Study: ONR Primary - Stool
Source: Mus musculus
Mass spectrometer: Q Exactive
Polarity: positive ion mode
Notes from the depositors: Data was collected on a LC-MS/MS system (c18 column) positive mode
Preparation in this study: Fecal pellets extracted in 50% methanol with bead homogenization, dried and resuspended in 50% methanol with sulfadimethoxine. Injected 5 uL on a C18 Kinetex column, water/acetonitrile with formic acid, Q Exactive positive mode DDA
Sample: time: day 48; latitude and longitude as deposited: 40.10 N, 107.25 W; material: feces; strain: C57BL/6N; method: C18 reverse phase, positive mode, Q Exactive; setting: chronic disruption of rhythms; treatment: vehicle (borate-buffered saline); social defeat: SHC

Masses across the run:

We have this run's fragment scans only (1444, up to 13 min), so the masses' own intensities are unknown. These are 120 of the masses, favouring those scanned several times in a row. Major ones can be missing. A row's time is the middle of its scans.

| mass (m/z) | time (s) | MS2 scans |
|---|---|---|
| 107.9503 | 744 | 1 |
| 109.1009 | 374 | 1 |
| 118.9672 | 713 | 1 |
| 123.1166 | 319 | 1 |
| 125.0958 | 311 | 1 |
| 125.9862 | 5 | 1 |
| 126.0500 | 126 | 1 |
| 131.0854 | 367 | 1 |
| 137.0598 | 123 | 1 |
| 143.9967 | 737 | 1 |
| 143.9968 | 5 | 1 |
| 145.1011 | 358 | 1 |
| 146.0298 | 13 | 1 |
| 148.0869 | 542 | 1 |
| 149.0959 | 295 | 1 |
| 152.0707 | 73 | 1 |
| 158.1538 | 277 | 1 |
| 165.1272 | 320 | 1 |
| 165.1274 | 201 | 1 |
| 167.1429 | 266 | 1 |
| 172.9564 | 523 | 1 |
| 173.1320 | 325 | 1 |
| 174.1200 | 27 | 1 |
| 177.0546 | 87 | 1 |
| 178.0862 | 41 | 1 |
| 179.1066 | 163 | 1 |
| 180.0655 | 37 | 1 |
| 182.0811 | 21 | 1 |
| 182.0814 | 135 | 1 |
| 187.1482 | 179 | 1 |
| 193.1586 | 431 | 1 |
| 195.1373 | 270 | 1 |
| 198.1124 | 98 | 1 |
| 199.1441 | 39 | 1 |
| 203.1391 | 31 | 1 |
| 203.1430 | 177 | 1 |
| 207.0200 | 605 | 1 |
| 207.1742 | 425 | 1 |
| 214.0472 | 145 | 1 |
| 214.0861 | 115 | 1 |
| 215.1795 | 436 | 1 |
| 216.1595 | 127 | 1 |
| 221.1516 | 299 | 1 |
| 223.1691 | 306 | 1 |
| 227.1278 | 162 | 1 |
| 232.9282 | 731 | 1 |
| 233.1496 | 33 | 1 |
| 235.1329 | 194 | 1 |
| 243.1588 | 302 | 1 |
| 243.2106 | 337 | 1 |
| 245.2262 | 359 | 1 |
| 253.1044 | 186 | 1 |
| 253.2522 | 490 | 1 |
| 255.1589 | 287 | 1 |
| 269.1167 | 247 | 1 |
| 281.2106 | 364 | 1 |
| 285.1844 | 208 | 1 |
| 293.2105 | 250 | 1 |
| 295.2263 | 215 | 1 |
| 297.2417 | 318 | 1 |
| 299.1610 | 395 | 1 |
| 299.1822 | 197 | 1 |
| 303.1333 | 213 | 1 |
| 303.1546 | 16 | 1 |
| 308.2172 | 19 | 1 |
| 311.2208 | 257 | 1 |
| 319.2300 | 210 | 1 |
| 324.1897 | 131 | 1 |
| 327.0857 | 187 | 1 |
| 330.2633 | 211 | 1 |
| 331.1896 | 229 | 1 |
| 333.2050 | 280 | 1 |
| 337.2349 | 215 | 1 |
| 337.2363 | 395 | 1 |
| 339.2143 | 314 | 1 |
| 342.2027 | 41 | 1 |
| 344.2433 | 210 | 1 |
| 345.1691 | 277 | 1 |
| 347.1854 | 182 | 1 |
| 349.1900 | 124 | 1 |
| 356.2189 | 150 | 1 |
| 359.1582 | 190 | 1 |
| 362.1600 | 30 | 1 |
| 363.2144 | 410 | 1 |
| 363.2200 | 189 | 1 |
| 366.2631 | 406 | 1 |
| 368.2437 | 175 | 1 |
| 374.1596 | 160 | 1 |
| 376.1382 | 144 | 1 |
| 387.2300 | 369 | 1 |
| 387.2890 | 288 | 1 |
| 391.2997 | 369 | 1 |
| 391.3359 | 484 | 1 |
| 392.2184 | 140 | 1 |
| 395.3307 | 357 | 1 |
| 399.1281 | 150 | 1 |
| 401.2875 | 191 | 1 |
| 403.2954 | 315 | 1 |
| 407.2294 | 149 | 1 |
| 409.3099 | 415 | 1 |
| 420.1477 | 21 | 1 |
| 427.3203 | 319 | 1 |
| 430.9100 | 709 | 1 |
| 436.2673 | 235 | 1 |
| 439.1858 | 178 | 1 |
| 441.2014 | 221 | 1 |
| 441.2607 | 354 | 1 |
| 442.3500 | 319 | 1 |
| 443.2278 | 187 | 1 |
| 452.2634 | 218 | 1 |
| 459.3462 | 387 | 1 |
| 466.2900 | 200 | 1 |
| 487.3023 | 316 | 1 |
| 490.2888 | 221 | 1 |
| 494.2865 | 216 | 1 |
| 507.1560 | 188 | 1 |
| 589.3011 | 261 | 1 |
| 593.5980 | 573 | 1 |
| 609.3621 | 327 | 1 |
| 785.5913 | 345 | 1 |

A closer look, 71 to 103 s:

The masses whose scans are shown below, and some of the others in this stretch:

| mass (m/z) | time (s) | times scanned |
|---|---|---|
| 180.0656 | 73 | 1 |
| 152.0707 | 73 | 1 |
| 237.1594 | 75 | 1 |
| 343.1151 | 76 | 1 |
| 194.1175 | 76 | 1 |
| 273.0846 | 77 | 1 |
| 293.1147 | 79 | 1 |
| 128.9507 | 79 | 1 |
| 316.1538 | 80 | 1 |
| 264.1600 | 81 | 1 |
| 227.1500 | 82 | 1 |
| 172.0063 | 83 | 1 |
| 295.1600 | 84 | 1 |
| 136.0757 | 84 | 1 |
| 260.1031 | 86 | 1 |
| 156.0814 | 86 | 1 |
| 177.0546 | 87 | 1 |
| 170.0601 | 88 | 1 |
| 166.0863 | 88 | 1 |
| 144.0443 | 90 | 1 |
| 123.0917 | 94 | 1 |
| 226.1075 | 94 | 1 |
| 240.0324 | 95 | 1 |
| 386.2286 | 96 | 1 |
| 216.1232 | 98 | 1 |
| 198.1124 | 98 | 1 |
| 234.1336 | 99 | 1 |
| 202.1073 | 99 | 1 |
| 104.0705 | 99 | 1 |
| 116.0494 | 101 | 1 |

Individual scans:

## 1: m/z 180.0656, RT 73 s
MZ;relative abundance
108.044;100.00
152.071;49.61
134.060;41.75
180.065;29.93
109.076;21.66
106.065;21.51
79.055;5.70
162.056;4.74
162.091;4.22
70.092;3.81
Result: The ion is C9H10NO3+.
Possible structures (probability): 2-[2-formyl-5-(hydroxymethyl)pyrrol-1-yl]propanoic acid, CC(C(=O)O)n1c(C=O)ccc1CO as [M+H-H2O]+ (in silico): 17%; CC1C(=O)OCc2ccc(C=O)n21 as [M+H]+: 4%; something else: 79%

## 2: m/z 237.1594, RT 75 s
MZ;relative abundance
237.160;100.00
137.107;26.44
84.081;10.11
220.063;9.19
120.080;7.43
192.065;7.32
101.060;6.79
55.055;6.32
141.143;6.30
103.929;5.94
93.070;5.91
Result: Best ion formula, uncertain: C13H21N2O2+.

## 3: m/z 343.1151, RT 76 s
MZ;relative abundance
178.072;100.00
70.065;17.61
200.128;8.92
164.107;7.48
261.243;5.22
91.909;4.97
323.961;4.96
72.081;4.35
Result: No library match. Ranked ion formulas (unconfirmed): C15H23N2O3S2+ 0.08. Low-mass fragments fit 164.107 C10H14NO+, 70.065 C4H8N+. Commonly read as 70.065 (proline immonium), though other structures fit.

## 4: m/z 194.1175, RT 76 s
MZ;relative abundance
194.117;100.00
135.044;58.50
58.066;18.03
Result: [M]+ of C11H16NO2; best candidate, uncertain: (4-carboxyphenyl)methyl-trimethylazanium, C[N+](C)(C)Cc1ccc(C(=O)O)cc1.
Possible structures for C11H16NO2 [M]+ (probability): (4-carboxyphenyl)methyl-trimethylazanium, C[N+](C)(C)Cc1ccc(C(=O)O)cc1: 58%; (3-carboxyphenyl)methyl-trimethylazanium, C[N+](C)(C)Cc1cccc(C(=O)O)c1: 6%; something else: 36%

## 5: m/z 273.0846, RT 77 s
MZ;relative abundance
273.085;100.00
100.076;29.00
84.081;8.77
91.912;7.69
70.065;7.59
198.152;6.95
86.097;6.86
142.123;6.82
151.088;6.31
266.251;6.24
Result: The ion is C12H14N2NaO4+. Another ion of the same compound would help confirm this.

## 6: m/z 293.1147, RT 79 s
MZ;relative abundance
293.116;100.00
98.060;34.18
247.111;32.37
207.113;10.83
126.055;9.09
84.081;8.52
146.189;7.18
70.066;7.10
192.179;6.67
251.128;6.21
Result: Best ion formula, uncertain: C11H21N2O5S+.

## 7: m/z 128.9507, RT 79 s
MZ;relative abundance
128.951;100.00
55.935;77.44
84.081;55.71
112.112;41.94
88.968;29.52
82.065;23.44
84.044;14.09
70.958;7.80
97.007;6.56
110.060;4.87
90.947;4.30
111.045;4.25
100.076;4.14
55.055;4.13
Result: Reads as inorganic or metal-containing ion.

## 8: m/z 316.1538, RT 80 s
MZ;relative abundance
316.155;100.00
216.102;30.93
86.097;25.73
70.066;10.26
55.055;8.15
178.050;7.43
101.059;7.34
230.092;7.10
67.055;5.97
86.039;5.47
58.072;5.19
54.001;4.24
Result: Best ion formula, uncertain: C18H22NO4+.

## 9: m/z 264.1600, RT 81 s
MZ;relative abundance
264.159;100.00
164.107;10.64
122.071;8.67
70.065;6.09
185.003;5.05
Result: Best ion formula, uncertain: C15H22NO3+. This scan alone may not settle the call.

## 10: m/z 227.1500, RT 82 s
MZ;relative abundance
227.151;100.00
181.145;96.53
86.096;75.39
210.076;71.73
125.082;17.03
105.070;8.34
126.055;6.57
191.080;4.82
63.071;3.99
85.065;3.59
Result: Likely formula C10H18N4O2 ([M+H]+, ion C10H19N4O2+). Class: Carboxylic acids and derivatives.
Possible structures for C10H18N4O2 [M+H]+ (probability): CC(C)CC(NCc1cn(C)nn1)C(=O)O: 32%; CC(C)CC(NCc1ncnn1C)C(=O)O: 3%; something else: 65%

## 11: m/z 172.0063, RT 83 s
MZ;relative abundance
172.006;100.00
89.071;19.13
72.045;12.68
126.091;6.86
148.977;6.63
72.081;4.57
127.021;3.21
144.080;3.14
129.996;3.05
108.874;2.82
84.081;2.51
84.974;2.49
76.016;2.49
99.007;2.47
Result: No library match. Formula: undetermined. Neutral losses: C2H2O to 129.996. Low-mass fragments fit 99.007 C4H3O3+.

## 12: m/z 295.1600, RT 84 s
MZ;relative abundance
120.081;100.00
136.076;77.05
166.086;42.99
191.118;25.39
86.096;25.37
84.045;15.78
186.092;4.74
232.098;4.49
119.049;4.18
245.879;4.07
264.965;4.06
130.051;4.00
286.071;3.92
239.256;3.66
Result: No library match. Formula: undetermined. Low-mass fragments fit 136.076 C8H10NO+, 120.081 C8H10N+, 86.096 C5H12N+, 84.045 C4H6NO+. Commonly read as 136.076 (tyrosine immonium), 120.081 (phenylalanine immonium), 86.096 (leucine or isoleucine immonium), though other structures fit.

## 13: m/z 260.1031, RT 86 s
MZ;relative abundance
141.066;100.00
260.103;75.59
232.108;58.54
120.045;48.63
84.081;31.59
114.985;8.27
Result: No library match. Ranked ion formulas (unconfirmed): C13H14N3O3+ 0.78. If right, neutral C13H13N3O3, [M+H]+. Neutral losses: CO to 232.108. Low-mass fragments fit 141.066 C6H9N2O2+, 84.081 C5H10N+. Commonly read as 84.081 (lysine or pipecolate immonium), though other structures fit.

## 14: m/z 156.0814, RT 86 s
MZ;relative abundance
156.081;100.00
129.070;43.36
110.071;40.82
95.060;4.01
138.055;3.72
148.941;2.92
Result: Best ion formula, uncertain: C11H10N+. This scan alone may not settle the call.

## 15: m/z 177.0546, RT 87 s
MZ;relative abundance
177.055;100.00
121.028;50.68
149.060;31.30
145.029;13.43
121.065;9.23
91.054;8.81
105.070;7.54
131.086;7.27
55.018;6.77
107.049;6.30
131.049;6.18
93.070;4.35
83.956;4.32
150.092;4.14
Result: The ion is C10H9O3+.

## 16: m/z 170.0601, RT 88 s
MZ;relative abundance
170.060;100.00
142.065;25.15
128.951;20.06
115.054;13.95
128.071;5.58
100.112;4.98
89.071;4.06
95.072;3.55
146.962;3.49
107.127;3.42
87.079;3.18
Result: [M+H-H2O]+ of C11H9NO2; a weak lead is Indoleacrylic acid, O=C(O)C=Cc1c[nH]c2ccccc12 or something close to it.

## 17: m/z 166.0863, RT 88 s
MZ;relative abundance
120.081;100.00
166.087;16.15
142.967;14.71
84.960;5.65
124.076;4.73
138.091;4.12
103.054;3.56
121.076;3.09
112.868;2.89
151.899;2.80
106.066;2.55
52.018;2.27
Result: Likely formula C9H11NO2 ([M+H]+, ion C9H12NO2+). Class: Carboxylic acids and derivatives.
Possible structures for C9H11NO2 [M+H]+ (probability): Phenylalanine, NC(Cc1ccccc1)C(=O)O: 44%; something else: 56%

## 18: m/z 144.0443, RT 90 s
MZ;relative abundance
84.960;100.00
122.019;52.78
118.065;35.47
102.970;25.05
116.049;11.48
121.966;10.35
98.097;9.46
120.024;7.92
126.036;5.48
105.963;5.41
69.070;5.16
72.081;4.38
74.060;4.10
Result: Best ion formula, uncertain: C9H6NO+. This scan alone may not settle the call. Some main peaks are unassigned, so the spectrum may be mixed.

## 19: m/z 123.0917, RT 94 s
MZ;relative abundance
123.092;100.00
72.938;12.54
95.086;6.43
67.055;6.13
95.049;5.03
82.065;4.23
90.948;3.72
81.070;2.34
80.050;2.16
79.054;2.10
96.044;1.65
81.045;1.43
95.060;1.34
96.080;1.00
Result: The ion is C7H11N2+.

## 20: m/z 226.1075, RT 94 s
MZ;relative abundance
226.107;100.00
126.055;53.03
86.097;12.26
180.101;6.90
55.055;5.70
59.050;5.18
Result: Best ion formula, uncertain: C11H16NO4+.

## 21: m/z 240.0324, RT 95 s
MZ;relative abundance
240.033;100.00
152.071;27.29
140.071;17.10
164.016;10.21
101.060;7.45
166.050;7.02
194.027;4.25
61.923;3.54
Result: Likely formula C10H9NO4S ([M+H]+, ion C10H10NO4S+).

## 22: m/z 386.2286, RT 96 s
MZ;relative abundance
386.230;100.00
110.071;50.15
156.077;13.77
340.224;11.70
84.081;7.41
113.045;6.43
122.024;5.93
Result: Best ion formula, uncertain: C18H32N3O6+.

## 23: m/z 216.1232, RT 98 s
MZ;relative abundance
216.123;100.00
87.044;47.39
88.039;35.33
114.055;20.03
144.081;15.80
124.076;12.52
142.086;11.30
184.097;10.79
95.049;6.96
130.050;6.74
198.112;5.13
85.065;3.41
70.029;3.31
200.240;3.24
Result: The ion is C10H18NO4+.

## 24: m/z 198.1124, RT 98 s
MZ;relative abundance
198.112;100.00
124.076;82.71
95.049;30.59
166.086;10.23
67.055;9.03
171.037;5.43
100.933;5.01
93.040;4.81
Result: Likely formula C10H15NO3 ([M+H]+, ion C10H16NO3+).

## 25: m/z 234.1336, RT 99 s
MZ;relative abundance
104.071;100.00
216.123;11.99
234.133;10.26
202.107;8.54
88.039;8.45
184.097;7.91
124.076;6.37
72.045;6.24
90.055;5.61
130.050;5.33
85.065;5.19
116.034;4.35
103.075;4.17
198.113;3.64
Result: [M+H]+ of C10H19NO5; best candidate, uncertain: Methyl pantothenate, COC(=O)CCNC(=O)C(O)C(C)(C)CO.
Possible structures for C10H19NO5 [M+H]+ (probability): Methyl pantothenate, COC(=O)CCNC(=O)C(O)C(C)(C)CO: 65%; something else: 35%

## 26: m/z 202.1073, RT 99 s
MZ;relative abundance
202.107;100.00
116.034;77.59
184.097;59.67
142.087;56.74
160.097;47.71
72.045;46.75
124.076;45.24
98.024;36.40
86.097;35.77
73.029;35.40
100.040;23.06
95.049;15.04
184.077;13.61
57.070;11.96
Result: Putatively pantothenic acid (C9H17NO5, [M+H-H2O]+): CC(C)(CO)C(O)C(=O)NCCC(=O)O

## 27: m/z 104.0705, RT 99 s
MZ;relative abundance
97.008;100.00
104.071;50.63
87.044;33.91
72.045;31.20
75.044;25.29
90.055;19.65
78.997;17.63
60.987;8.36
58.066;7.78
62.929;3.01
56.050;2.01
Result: The ion is C4H10NO2+. Possibly formed in the source.

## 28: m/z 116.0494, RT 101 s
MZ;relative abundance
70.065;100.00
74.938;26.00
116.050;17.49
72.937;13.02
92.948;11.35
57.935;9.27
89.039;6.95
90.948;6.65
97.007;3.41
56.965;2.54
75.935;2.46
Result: The ion is C8H6N+. Possibly formed in the source. Some main peaks are unassigned, so the spectrum may be mixed.

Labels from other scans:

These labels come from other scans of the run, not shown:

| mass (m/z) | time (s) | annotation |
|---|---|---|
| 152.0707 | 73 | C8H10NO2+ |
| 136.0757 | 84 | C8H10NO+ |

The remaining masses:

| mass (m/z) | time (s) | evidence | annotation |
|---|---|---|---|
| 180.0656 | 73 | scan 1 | C9H10NO3+ |
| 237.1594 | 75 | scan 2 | tentatively C13H21N2O2+ |
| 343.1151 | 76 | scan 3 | no label |
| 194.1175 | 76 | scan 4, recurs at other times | tentatively (4-carboxyphenyl)methyl-trimethylazanium, C11H16NO2 [M]+, usually a lab contaminant (perhaps background, or a peak's tail) |
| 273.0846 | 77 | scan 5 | probably C12H14N2NaO4+ |
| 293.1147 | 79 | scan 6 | tentatively C11H21N2O5S+ |
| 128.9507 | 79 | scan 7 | probably an inorganic or metal-containing ion |
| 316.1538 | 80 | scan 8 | tentatively C18H22NO4+ |
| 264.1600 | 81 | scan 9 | tentatively C15H22NO3+ |
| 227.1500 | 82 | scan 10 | probably C10H18N4O2 [M+H]+ |
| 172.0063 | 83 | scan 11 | no label |
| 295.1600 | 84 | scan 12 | no label |
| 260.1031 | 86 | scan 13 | no label |
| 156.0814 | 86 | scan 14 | tentatively C11H10N+ |
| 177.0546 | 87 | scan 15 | C10H9O3+ |
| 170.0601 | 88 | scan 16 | tentatively Indoleacrylic acid or an isomer, C11H9NO2 [M+H-H2O]+ |
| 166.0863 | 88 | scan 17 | probably C9H11NO2 [M+H]+ |
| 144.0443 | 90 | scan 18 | tentatively C9H6NO+ (the spectrum may be mixed) |
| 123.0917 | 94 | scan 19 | probably C7H11N2+ |
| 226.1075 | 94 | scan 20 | tentatively C11H16NO4+ |
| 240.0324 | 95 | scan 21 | probably C10H9NO4S [M+H]+ |
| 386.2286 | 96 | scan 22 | tentatively C18H32N3O6+ |
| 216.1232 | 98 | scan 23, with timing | probably [M+H-H2O]+ of the molecule that gives 234.1336 (tentatively Methyl pantothenate) |
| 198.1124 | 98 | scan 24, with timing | probably [M+H-2H2O]+ of the molecule that gives 234.1336 (tentatively Methyl pantothenate) |
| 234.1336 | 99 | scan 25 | tentatively Methyl pantothenate, C10H19NO5 [M+H]+ |
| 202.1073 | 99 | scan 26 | putatively pantothenic acid, C9H17NO5 [M+H-H2O]+ |
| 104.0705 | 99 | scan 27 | probably C4H10NO2+ |
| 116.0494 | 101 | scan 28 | probably C8H6N+ (the spectrum may be mixed) |

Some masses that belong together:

- At 99 s, 3 masses probably come from one molecule, tentatively Methyl pantothenate (C10H19NO5): 234.1336 [M+H]+, 216.1232 [M+H-H2O]+ and 198.1124 [M+H-2H2O]+.